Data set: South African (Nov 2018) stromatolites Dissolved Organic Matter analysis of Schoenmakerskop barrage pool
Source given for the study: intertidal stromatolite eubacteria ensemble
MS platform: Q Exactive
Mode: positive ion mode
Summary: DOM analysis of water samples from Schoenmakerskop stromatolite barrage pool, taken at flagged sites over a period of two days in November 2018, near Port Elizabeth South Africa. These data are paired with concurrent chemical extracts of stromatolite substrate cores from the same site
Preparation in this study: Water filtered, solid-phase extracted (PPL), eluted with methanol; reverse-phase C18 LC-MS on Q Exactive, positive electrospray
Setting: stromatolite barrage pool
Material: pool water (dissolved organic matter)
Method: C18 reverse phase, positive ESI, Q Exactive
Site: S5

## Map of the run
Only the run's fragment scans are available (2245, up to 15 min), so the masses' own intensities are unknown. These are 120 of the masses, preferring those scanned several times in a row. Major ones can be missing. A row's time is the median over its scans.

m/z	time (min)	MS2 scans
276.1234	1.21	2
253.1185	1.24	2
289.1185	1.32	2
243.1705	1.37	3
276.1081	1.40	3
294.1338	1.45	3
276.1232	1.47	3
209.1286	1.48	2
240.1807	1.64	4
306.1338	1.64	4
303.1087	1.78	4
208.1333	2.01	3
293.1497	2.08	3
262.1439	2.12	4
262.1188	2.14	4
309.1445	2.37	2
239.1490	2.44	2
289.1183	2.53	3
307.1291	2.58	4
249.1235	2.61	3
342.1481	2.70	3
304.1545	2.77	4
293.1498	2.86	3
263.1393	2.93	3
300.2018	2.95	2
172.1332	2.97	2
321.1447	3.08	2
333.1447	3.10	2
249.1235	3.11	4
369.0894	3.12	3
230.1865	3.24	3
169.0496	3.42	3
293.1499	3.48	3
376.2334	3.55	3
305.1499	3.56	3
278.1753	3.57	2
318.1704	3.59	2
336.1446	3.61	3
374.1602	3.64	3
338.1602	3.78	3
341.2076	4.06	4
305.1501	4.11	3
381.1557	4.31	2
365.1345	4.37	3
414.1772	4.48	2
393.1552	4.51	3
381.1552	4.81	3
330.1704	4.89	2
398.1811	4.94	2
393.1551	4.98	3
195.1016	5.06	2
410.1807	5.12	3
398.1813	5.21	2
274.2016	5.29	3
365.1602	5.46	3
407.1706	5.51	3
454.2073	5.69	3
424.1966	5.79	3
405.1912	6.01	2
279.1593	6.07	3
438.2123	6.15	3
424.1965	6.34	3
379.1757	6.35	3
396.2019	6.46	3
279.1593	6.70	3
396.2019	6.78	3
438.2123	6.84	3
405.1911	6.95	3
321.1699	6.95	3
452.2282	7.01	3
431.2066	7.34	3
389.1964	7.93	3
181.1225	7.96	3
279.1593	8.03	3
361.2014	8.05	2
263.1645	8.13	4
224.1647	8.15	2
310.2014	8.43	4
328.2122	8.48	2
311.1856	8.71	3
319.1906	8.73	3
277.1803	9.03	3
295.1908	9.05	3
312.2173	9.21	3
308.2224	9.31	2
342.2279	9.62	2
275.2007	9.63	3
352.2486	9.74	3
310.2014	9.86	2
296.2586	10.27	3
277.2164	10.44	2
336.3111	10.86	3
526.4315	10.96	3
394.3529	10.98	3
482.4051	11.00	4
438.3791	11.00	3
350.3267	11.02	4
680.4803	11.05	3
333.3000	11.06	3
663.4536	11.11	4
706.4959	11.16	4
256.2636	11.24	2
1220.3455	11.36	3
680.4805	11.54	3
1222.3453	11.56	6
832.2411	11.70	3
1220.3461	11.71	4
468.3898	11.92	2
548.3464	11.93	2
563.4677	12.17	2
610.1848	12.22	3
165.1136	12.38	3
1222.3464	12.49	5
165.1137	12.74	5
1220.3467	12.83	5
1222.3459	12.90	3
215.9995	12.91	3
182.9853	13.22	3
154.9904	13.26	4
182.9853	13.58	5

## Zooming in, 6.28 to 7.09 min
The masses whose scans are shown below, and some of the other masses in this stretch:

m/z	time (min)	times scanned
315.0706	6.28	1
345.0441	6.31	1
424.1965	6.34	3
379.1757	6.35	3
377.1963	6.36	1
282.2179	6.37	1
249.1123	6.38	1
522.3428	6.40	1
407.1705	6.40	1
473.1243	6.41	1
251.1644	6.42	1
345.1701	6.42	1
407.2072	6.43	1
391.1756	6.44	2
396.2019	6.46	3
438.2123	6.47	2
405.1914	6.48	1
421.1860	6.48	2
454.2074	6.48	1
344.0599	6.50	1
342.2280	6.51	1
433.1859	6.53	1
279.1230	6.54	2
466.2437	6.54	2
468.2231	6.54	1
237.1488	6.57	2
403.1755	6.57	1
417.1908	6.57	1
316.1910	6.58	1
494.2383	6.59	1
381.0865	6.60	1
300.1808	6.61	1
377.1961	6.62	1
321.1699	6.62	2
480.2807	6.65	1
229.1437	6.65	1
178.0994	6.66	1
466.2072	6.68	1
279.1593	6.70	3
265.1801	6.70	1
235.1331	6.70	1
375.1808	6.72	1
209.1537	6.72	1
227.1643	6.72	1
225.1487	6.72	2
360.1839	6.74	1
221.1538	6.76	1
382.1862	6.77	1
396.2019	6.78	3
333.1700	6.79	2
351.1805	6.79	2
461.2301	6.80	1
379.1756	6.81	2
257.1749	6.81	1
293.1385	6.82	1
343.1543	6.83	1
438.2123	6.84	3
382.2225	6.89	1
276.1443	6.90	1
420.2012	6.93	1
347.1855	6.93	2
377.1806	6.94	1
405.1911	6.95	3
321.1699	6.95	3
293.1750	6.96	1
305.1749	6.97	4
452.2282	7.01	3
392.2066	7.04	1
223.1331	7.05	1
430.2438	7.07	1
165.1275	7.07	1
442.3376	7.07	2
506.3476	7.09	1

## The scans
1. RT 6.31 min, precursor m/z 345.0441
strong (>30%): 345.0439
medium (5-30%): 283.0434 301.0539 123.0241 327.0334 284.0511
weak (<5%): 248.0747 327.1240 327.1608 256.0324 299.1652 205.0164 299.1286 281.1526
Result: C17H11ClFN2O3+; most likely C17H10ClFN2O3 as [M+H]+. No structure assigned.
Candidates for C17H10ClFN2O3 [M+H]+, with the chance of each: O=C(c1ccccc1F)c1cc(Cl)ccc1-n1cncc1C(=O)O (in silico), p=6% | O=C(c1ccccc1F)c1cc(Cl)ccc1-n1ccnc1C(=O)O (in silico), p=5% | other, p=89%
Annotated peaks: m/z 345.0439 C17H11ClFN2O3+ (precursor) | m/z 327.0334 C17H9ClFN2O2+ | m/z 301.0539 C16H11ClFN2O+ | m/z 284.0511 C16H10ClFN2+• | m/z 283.0434 C16H9ClFN2+ | m/z 256.0324 C15H8ClFN+ | m/z 248.0747 C16H9FN2+• | m/z 205.0164 C10H6ClN2O+ | m/z 123.0241 C7H4FO+

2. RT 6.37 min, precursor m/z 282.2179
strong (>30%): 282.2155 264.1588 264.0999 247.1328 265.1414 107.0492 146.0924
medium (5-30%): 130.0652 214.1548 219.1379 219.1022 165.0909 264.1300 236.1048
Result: Losses from the precursor: C5H8 to 214.1548. Low-mass fragments fit 146.0924 C5H12N3O2+, 107.0492 C7H7O+.

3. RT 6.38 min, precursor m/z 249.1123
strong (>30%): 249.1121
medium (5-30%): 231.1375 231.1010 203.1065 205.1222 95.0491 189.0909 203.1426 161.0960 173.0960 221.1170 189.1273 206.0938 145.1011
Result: Composition C14H17O4+; not identified further.
Annotated peaks: m/z 249.1121 C14H17O4+ (precursor) | m/z 231.1010 C14H15O3+ | m/z 221.1170 C13H17O3+ | m/z 206.0938 C12H14O3+• | m/z 205.1222 C13H17O2+ | m/z 203.1065 C13H15O2+ | m/z 189.0909 C12H13O2+ | m/z 173.0960 C12H13O+ | m/z 161.0960 C11H13O+ | m/z 145.1011 C11H13+ | m/z 95.0491 C6H7O+

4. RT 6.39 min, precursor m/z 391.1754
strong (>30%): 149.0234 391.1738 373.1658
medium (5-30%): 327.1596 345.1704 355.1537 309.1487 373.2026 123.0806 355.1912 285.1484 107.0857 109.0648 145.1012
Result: C21H27O7+; most likely C21H26O7 as [M+H]+. No structure assigned.
Candidates for C21H26O7 [M+H]+, with the chance of each: Salvinorin B, COC(=O)C1CC(O)C(=O)C2C1(C)CCC1C(=O)OC(c3ccoc3)CC12C, p=18% | other, p=82%
Annotated peaks: m/z 391.1738 C21H27O7+ (precursor) | m/z 355.1537 C21H23O5+ | m/z 345.1704 C20H25O5+ | m/z 327.1596 C20H23O4+ | m/z 309.1487 C20H21O3+ | m/z 285.1484 C18H21O3+ | m/z 149.0234 C8H5O3+ | m/z 145.1012 C11H13+ | m/z 109.0648 C7H9O+ | m/z 107.0857 C8H11+

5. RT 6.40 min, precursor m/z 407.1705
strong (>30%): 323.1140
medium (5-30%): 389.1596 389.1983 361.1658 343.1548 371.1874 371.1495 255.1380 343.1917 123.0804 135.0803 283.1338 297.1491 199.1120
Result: C21H27O8+; most likely C21H26O8 as [M+H]+. No structure assigned.
Annotated peaks: m/z 389.1596 C21H25O7+ | m/z 371.1495 C21H23O6+ | m/z 361.1658 C20H25O6+ | m/z 343.1548 C20H23O5+ | m/z 297.1491 C19H21O3+ | m/z 283.1338 C18H19O3+ | m/z 255.1380 C17H19O2+ | m/z 199.1120 C14H15O+

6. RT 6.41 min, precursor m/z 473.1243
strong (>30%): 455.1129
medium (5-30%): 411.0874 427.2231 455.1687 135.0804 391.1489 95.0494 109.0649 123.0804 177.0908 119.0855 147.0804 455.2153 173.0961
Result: Ranked ion formulas (unconfirmed): C27H21O8+ 0.56; C15H25N2O15+ 0.23; C22H26NaO8S+ 0.08. If C27H21O8+: fragments: 455.1129 C27H19O7+, 411.0874 C25H15O6+, 177.0908 C11H13O2+, 173.0961 C12H13O+, 147.0804 C10H11O+, 119.0855 C9H11+, 109.0649 C7H9O+, 95.0494 C6H7O+. Losses from the precursor: H2O to 455.1129.

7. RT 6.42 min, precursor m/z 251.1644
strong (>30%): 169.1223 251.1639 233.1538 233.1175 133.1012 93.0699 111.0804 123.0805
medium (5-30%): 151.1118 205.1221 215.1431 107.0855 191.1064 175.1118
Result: C15H23O3+; most likely C15H22O3 as [M+H]+. No structure assigned.
Annotated peaks: m/z 251.1639 C15H23O3+ (precursor) | m/z 233.1538 C15H21O2+ | m/z 215.1431 C15H19O+ | m/z 205.1221 C13H17O2+ | m/z 191.1064 C12H15O2+ | m/z 175.1118 C12H15O+ | m/z 169.1223 C10H17O2+ | m/z 151.1118 C10H15O+ | m/z 111.0804 C7H11O+ | m/z 107.0855 C8H11+ | m/z 93.0699 C7H9+

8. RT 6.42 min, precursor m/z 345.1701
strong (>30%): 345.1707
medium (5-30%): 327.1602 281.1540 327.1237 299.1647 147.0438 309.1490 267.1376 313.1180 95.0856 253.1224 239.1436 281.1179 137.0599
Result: Composition C20H25O5+; not identified further.
Annotated peaks: m/z 345.1707 C20H25O5+ (precursor) | m/z 309.1490 C20H21O3+ | m/z 299.1647 C19H23O3+ | m/z 281.1540 C19H21O2+ | m/z 281.1179 C18H17O3+ | m/z 267.1376 C18H19O2+ | m/z 253.1224 C17H17O2+ | m/z 239.1436 C17H19O+ | m/z 147.0438 C9H7O2+ | m/z 137.0599 C8H9O2+ | m/z 95.0856 C7H11+

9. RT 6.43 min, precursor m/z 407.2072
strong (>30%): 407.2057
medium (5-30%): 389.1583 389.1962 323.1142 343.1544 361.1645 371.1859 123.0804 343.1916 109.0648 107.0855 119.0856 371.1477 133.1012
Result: C22H31O7+; most likely C22H30O7 as [M+H]+. No structure assigned. A better scan would help confirm this.
Annotated peaks: m/z 407.2057 C22H31O7+ (precursor) | m/z 389.1962 C22H29O6+ | m/z 371.1859 C22H27O5+ | m/z 361.1645 C20H25O6+ | m/z 343.1544 C20H23O5+ | m/z 119.0856 C9H11+ | m/z 109.0648 C7H9O+ | m/z 107.0855 C8H11+

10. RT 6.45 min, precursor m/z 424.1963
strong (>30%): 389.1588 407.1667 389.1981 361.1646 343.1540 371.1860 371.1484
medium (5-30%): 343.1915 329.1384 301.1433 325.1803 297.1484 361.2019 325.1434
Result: Comes out with scan 5, and together they fit one molecule, C21H26O8, as [M+H]+ there and [M+NH4]+ here. That would make the ion C21H30NO8+.
Annotated peaks: m/z 389.1588 C21H25O7+ | m/z 371.1484 C21H23O6+ | m/z 361.1646 C20H25O6+ | m/z 343.1540 C20H23O5+ | m/z 329.1384 C19H21O5+ | m/z 325.1434 C20H21O4+ | m/z 301.1433 C18H21O4+ | m/z 297.1484 C19H21O3+

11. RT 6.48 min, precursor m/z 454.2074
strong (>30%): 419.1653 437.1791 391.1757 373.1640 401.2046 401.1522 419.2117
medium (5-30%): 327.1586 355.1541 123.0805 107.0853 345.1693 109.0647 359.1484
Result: Composition C22H32NO9+; not identified further.
Annotated peaks: m/z 401.2046 C19H31NO8+• | m/z 391.1757 C21H27O7+ | m/z 373.1640 C21H25O6+ | m/z 359.1484 C20H23O6+ | m/z 355.1541 C21H23O5+ | m/z 345.1693 C20H25O5+ | m/z 327.1586 C20H23O4+ | m/z 109.0647 C7H9O+ | m/z 107.0853 C8H11+

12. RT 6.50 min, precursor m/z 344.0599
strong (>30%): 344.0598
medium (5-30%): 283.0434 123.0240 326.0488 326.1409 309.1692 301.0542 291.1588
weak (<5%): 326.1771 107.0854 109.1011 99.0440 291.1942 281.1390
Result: Losses from the precursor: H2O to 326.0488, HNCO to 301.0542. Low-mass fragments fit 109.1011 C8H13+, 107.0854 C8H11+, 99.0440 C5H7O2+.

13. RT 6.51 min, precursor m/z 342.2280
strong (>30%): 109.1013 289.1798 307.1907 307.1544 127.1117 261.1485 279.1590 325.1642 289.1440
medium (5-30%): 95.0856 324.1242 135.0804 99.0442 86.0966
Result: Best ion formula, uncertain: C18H32NO5+.
Annotated peaks: m/z 307.1907 C18H27O4+ | m/z 289.1798 C18H25O3+ | m/z 279.1590 C16H23O4+ | m/z 261.1485 C16H21O3+ | m/z 127.1117 C8H15O+ | m/z 109.1013 C8H13+ | m/z 99.0442 C5H7O2+ | m/z 95.0856 C7H11+ | m/z 86.0966 C5H12N+

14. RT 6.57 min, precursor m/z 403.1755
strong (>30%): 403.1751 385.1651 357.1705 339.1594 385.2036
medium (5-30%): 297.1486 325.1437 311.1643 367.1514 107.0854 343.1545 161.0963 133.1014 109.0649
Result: Composition C22H27O7+; not identified further. A better scan would help confirm this.
Annotated peaks: m/z 403.1751 C22H27O7+ (precursor) | m/z 385.1651 C22H25O6+ | m/z 357.1705 C21H25O5+ | m/z 343.1545 C20H23O5+ | m/z 339.1594 C21H23O4+ | m/z 325.1437 C20H21O4+ | m/z 311.1643 C20H23O3+ | m/z 297.1486 C19H21O3+ | m/z 161.0963 C11H13O+ | m/z 109.0649 C7H9O+ | m/z 107.0854 C8H11+

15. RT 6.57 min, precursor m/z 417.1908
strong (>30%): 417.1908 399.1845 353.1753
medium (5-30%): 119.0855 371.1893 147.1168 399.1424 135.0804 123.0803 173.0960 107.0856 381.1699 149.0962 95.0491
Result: Composition C23H29O7+; not identified further.
Annotated peaks: m/z 417.1908 C23H29O7+ (precursor) | m/z 381.1699 C23H25O5+ | m/z 353.1753 C22H25O4+ | m/z 173.0960 C12H13O+ | m/z 149.0962 C10H13O+ | m/z 147.1168 C11H15+ | m/z 119.0855 C9H11+ | m/z 107.0856 C8H11+ | m/z 95.0491 C6H7O+

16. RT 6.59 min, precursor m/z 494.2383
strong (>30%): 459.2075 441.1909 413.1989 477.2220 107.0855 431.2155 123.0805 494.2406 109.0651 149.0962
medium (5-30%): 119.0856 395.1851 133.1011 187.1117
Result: Composition C25H36NO9+; not identified further.
Annotated peaks: m/z 494.2406 C25H36NO9+ (precursor) | m/z 441.1909 C25H29O7+ | m/z 431.2155 C20H33NO9+• | m/z 395.1851 C24H27O5+ | m/z 187.1117 C13H15O+ | m/z 149.0962 C10H13O+ | m/z 119.0856 C9H11+ | m/z 109.0651 C7H9O+ | m/z 107.0855 C8H11+

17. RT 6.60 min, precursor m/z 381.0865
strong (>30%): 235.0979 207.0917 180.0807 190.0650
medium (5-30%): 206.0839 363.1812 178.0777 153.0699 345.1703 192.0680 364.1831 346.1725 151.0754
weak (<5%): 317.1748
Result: Tentatively O=C(O)c1c(Cl)ncn1Cc1ccc(-c2ccccc2-c2nn[nH]n2)cc1 or a related isomer (C18H13ClN6O2, [M+H]+).
Candidates for C18H13ClN6O2 [M+H]+, with the chance of each: O=C(O)c1c(Cl)ncn1Cc1ccc(-c2ccccc2-c2nn[nH]n2)cc1, p=18% | O=c1[nH]c(=O)n(Cc2ccc(-c3ccccc3-c3nn[nH]n3)cc2)cc1Cl (in silico), p=3% | other, p=79%
Annotated peaks: m/z 235.0979 C14H11N4+ | m/z 207.0917 C14H11N2+ | m/z 206.0839 C14H10N2+• | m/z 190.0650 C14H8N+ | m/z 180.0807 C13H10N+ | m/z 153.0699 C12H9+

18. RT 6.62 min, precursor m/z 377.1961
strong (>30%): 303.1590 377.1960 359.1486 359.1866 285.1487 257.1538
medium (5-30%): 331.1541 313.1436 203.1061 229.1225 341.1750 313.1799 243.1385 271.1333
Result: C21H29O6+; most likely C21H28O6 as [M+H]+. No structure assigned.
Candidates for C21H28O6 [M+H]+, with the chance of each: C=C(C)C1CC=C(C(=O)OCC)CC(=O)CC2(C)CC(=O)C(CC(=O)C1)O2, p=7% | COC1=C(C)C2CC(=O)OC3CC4C(C)CC(=O)C(O)C4(C)C(C1=O)C32C, p=3% | other, p=90%
Annotated peaks: m/z 377.1960 C21H29O6+ (precursor) | m/z 341.1750 C21H25O4+ | m/z 331.1541 C19H23O5+ | m/z 313.1799 C20H25O3+ | m/z 313.1436 C19H21O4+ | m/z 303.1590 C18H23O4+ | m/z 285.1487 C18H21O3+ | m/z 271.1333 C17H19O3+ | m/z 257.1538 C17H21O2+ | m/z 243.1385 C16H19O2+ | m/z 229.1225 C15H17O2+ | m/z 203.1061 C13H15O2+

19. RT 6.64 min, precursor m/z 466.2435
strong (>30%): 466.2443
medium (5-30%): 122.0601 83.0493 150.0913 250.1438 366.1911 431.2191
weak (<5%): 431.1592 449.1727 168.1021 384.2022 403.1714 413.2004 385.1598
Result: Best ion formula, uncertain: C24H36NO8+.
Annotated peaks: m/z 466.2443 C24H36NO8+ (precursor) | m/z 384.2022 C19H30NO7+ | m/z 366.1911 C19H28NO6+ | m/z 250.1438 C14H20NO3+ | m/z 168.1021 C9H14NO2+ | m/z 150.0913 C9H12NO+ | m/z 122.0601 C7H8NO+ | m/z 83.0493 C5H7O+

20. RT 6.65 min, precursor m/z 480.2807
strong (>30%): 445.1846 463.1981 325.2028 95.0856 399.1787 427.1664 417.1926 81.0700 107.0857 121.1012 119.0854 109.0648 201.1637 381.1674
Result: C22H42NO10+; most likely C22H38O10 as [M+NH4]+. No structure assigned. A better scan would help confirm this.
Annotated peaks: m/z 201.1637 C15H21+ | m/z 119.0854 C9H11+ | m/z 109.0648 C7H9O+ | m/z 107.0857 C8H11+ | m/z 95.0856 C7H11+ | m/z 81.0700 C6H9+

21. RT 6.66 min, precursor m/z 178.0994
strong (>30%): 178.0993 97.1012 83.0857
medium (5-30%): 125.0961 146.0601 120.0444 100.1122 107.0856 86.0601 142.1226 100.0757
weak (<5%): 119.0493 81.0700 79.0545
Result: [M+H]+ of C8H16ClNO; best candidate, uncertain: 8-chlorooctanamide, NC(=O)CCCCCCCCl.
Candidates for C8H16ClNO [M+H]+, with the chance of each: 8-chlorooctanamide, NC(=O)CCCCCCCCl, p=53% | other, p=47%
Annotated peaks: m/z 178.0993 C8H17ClNO+ (precursor) | m/z 142.1226 C8H16NO+ | m/z 100.1122 C6H14N+ | m/z 100.0757 C5H10NO+ | m/z 97.1012 C7H13+ | m/z 86.0601 C4H8NO+ | m/z 83.0857 C6H11+ | m/z 81.0700 C6H9+ | m/z 79.0545 C6H7+

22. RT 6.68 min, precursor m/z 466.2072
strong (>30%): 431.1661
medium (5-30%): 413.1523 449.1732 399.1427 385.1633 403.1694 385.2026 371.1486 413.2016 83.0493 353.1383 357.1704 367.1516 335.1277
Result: C23H32NO9+; most likely C23H28O9 as [M+NH4]+. No structure assigned.

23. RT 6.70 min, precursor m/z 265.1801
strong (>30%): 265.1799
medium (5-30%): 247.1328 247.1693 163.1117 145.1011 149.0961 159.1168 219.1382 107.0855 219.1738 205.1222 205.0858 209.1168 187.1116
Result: Composition C16H25O3+; not identified further.
Annotated peaks: m/z 265.1799 C16H25O3+ (precursor) | m/z 247.1693 C16H23O2+ | m/z 219.1738 C15H23O+ | m/z 219.1382 C14H19O2+ | m/z 209.1168 C12H17O3+ | m/z 205.1222 C13H17O2+ | m/z 187.1116 C13H15O+ | m/z 163.1117 C11H15O+ | m/z 159.1168 C12H15+ | m/z 149.0961 C10H13O+ | m/z 145.1011 C11H13+ | m/z 107.0855 C8H11+

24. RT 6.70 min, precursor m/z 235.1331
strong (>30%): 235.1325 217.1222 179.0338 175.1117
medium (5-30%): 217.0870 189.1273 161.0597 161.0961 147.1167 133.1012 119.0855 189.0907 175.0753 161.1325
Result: C14H19O3+; most likely C14H18O3 as [M+H]+. No structure assigned.
Candidates for C14H18O3 [M+H]+, with the chance of each: CC1(C)CC2CC(C=O)=C3COC(=O)CC32C1, p=6% | Panudial, CC1(C)CCC(=O)C2C(C=O)C(C=O)=CCC21, p=6% | 4-(6,6-dimethyl-2-bicyclo[3.1.1]hept-2-enyl)oxane-2,6-dione, CC1(C)C2CC=C(C3CC(=O)OC(=O)C3)C1C2, p=4% | other, p=84%
Annotated peaks: m/z 235.1325 C14H19O3+ (precursor) | m/z 217.1222 C14H17O2+ | m/z 189.1273 C13H17O+ | m/z 189.0907 C12H13O2+ | m/z 175.1117 C12H15O+ | m/z 175.0753 C11H11O2+ | m/z 161.1325 C12H17+ | m/z 161.0961 C11H13O+ | m/z 161.0597 C10H9O2+ | m/z 147.1167 C11H15+ | m/z 119.0855 C9H11+

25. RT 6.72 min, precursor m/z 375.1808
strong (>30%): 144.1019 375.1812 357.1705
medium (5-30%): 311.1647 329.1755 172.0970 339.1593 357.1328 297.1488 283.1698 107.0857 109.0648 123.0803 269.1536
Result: C21H27O6+; most likely C21H26O6 as [M+H]+. No structure assigned.
Annotated peaks: m/z 375.1812 C21H27O6+ (precursor) | m/z 357.1705 C21H25O5+ | m/z 339.1593 C21H23O4+ | m/z 329.1755 C20H25O4+ | m/z 311.1647 C20H23O3+ | m/z 297.1488 C19H21O3+ | m/z 283.1698 C19H23O2+ | m/z 269.1536 C18H21O2+ | m/z 109.0648 C7H9O+ | m/z 107.0857 C8H11+

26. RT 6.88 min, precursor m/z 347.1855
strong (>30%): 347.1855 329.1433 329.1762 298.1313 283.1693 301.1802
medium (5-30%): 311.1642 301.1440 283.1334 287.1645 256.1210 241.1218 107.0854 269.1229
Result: Composition C20H27O5+; not identified further.
Annotated peaks: m/z 347.1855 C20H27O5+ (precursor) | m/z 311.1642 C20H23O3+ | m/z 301.1802 C19H25O3+ | m/z 301.1440 C18H21O4+ | m/z 287.1645 C18H23O3+ | m/z 283.1693 C19H23O2+ | m/z 283.1334 C18H19O3+ | m/z 241.1218 C16H17O2+ | m/z 107.0854 C8H11+

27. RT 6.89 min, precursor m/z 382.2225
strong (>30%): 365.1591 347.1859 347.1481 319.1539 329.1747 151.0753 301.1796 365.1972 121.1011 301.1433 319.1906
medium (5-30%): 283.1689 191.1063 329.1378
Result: C20H32NO6+; most likely C20H28O6 as [M+NH4]+. No structure assigned.
Annotated peaks: m/z 347.1859 C20H27O5+ | m/z 329.1747 C20H25O4+ | m/z 319.1906 C19H27O4+ | m/z 319.1539 C18H23O5+ | m/z 301.1796 C19H25O3+ | m/z 301.1433 C18H21O4+ | m/z 283.1689 C19H23O2+ | m/z 191.1063 C12H15O2+ | m/z 151.0753 C9H11O2+

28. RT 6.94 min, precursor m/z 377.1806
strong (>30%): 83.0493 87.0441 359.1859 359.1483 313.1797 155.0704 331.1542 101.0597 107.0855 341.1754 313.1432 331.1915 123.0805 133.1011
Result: C17H29O9+; most likely C17H28O9 as [M+H]+. No structure assigned. A better scan would help confirm this.
Annotated peaks: m/z 155.0704 C8H11O3+ | m/z 107.0855 C8H11+ | m/z 101.0597 C5H9O2+ | m/z 87.0441 C4H7O2+ | m/z 83.0493 C5H7O+

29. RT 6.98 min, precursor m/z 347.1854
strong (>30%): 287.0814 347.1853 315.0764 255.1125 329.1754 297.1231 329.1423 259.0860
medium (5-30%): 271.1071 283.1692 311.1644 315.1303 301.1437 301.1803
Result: Best ion formula, uncertain: C20H27O5+.
Annotated peaks: m/z 347.1853 C20H27O5+ (precursor) | m/z 329.1754 C20H25O4+ | m/z 311.1644 C20H23O3+ | m/z 301.1803 C19H25O3+ | m/z 301.1437 C18H21O4+ | m/z 283.1692 C19H23O2+

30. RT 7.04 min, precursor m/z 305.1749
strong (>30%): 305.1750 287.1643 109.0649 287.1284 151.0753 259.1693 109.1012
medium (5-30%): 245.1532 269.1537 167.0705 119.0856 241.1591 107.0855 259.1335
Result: Composition C18H25O4+; not identified further.
Annotated peaks: m/z 305.1750 C18H25O4+ (precursor) | m/z 287.1643 C18H23O3+ | m/z 269.1537 C18H21O2+ | m/z 259.1693 C17H23O2+ | m/z 259.1335 C16H19O3+ | m/z 245.1532 C16H21O2+ | m/z 241.1591 C17H21O+ | m/z 167.0705 C9H11O3+ | m/z 151.0753 C9H11O2+ | m/z 119.0856 C9H11+ | m/z 109.1012 C8H13+ | m/z 109.0649 C7H9O+ | m/z 107.0855 C8H11+

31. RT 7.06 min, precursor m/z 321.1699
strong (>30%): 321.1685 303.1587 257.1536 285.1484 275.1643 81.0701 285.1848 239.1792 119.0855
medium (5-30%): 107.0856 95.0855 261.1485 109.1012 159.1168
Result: C18H25O5+; most likely C18H24O5 as [M+H]+. No structure assigned.
Annotated peaks: m/z 321.1685 C18H25O5+ (precursor) | m/z 303.1587 C18H23O4+ | m/z 285.1484 C18H21O3+ | m/z 275.1643 C17H23O3+ | m/z 261.1485 C16H21O3+ | m/z 257.1536 C17H21O2+ | m/z 159.1168 C12H15+ | m/z 119.0855 C9H11+ | m/z 109.1012 C8H13+ | m/z 107.0856 C8H11+ | m/z 95.0855 C7H11+ | m/z 81.0701 C6H9+

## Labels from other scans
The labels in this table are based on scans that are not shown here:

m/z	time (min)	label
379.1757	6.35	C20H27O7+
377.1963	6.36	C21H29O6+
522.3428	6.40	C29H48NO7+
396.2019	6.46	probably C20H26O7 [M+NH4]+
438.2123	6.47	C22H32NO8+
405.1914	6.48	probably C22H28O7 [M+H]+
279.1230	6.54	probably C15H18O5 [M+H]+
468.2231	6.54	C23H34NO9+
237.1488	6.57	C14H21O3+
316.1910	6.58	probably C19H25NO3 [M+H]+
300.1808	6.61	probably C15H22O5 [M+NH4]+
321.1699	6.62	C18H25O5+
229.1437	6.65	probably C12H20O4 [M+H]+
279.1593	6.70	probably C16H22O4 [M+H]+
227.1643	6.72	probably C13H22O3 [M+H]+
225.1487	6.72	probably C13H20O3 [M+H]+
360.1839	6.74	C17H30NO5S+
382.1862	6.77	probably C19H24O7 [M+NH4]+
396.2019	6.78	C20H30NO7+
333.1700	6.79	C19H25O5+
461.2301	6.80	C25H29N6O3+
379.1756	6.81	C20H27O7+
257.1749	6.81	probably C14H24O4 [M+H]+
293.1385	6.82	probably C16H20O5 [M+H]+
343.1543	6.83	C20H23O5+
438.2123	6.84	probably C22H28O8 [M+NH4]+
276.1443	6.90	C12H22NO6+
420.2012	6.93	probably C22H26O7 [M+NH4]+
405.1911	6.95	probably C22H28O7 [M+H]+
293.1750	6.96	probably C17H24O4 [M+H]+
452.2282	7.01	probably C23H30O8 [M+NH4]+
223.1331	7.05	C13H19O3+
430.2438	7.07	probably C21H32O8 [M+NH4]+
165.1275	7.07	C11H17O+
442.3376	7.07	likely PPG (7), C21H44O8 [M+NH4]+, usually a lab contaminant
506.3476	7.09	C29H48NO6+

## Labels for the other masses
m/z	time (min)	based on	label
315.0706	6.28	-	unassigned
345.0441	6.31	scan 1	probably C17H10ClFN2O3 [M+H]+
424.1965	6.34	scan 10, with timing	probably [M+NH4]+ of the molecule that gives 407.1705 (C21H26O8)
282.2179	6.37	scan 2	unassigned
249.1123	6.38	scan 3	C14H17O4+
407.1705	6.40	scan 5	probably C21H26O8 [M+H]+
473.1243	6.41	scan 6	unassigned
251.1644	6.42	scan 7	probably C15H22O3 [M+H]+
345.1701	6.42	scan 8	C20H25O5+
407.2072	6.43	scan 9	probably C22H30O7 [M+H]+
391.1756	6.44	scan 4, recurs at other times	probably C21H26O7 [M+H]+ (perhaps background, or a peak's tail)
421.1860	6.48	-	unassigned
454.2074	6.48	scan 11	C22H32NO9+
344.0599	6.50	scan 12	unassigned
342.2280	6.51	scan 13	tentatively C18H32NO5+
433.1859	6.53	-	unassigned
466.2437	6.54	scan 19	tentatively C24H36NO8+
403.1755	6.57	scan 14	probably C22H27O7+
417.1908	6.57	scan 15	C23H29O7+
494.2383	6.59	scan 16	C25H36NO9+
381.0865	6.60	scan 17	tentatively O=C(O)c1c(Cl)ncn1Cc1ccc(-c2ccccc2-c2nn[nH]n2)cc1 or an isomer, C18H13ClN6O2 [M+H]+
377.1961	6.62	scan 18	probably C21H28O6 [M+H]+
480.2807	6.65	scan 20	probably C22H38O10 [M+NH4]+
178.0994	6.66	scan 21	tentatively 8-chlorooctanamide, C8H16ClNO [M+H]+
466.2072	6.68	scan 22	probably C23H28O9 [M+NH4]+
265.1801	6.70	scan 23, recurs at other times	C16H25O3+ (perhaps background, or a peak's tail)
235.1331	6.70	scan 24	probably C14H18O3 [M+H]+
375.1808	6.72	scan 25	probably C21H26O6 [M+H]+
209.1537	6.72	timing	probably [M+H-H2O]+ of the molecule that gives 227.1643 (C13H22O3)
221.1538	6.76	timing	probably [M+H-2H2O]+ of the molecule that gives 257.1749 (C14H24O4)
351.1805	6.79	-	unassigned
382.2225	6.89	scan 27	probably C20H28O6 [M+NH4]+
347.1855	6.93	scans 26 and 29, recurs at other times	C20H27O5+ (perhaps background, or a peak's tail)
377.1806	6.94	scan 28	probably C17H28O9 [M+H]+
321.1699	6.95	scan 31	probably C18H24O5 [M+H]+
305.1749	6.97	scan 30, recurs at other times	C18H25O4+ (perhaps background, or a peak's tail)
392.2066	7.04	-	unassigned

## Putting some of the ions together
- At 6.40 min, 2 masses probably come from one molecule, C21H26O8: 407.1705 [M+H]+ and 424.1965 [M+NH4]+.
- At 6.72 min, 2 masses probably come from one molecule, C13H22O3: 227.1643 [M+H]+ and 209.1537 [M+H-H2O]+.
- At 6.81 min, 2 masses probably come from one molecule, C14H24O4: 257.1749 [M+H]+ and 221.1538 [M+H-2H2O]+.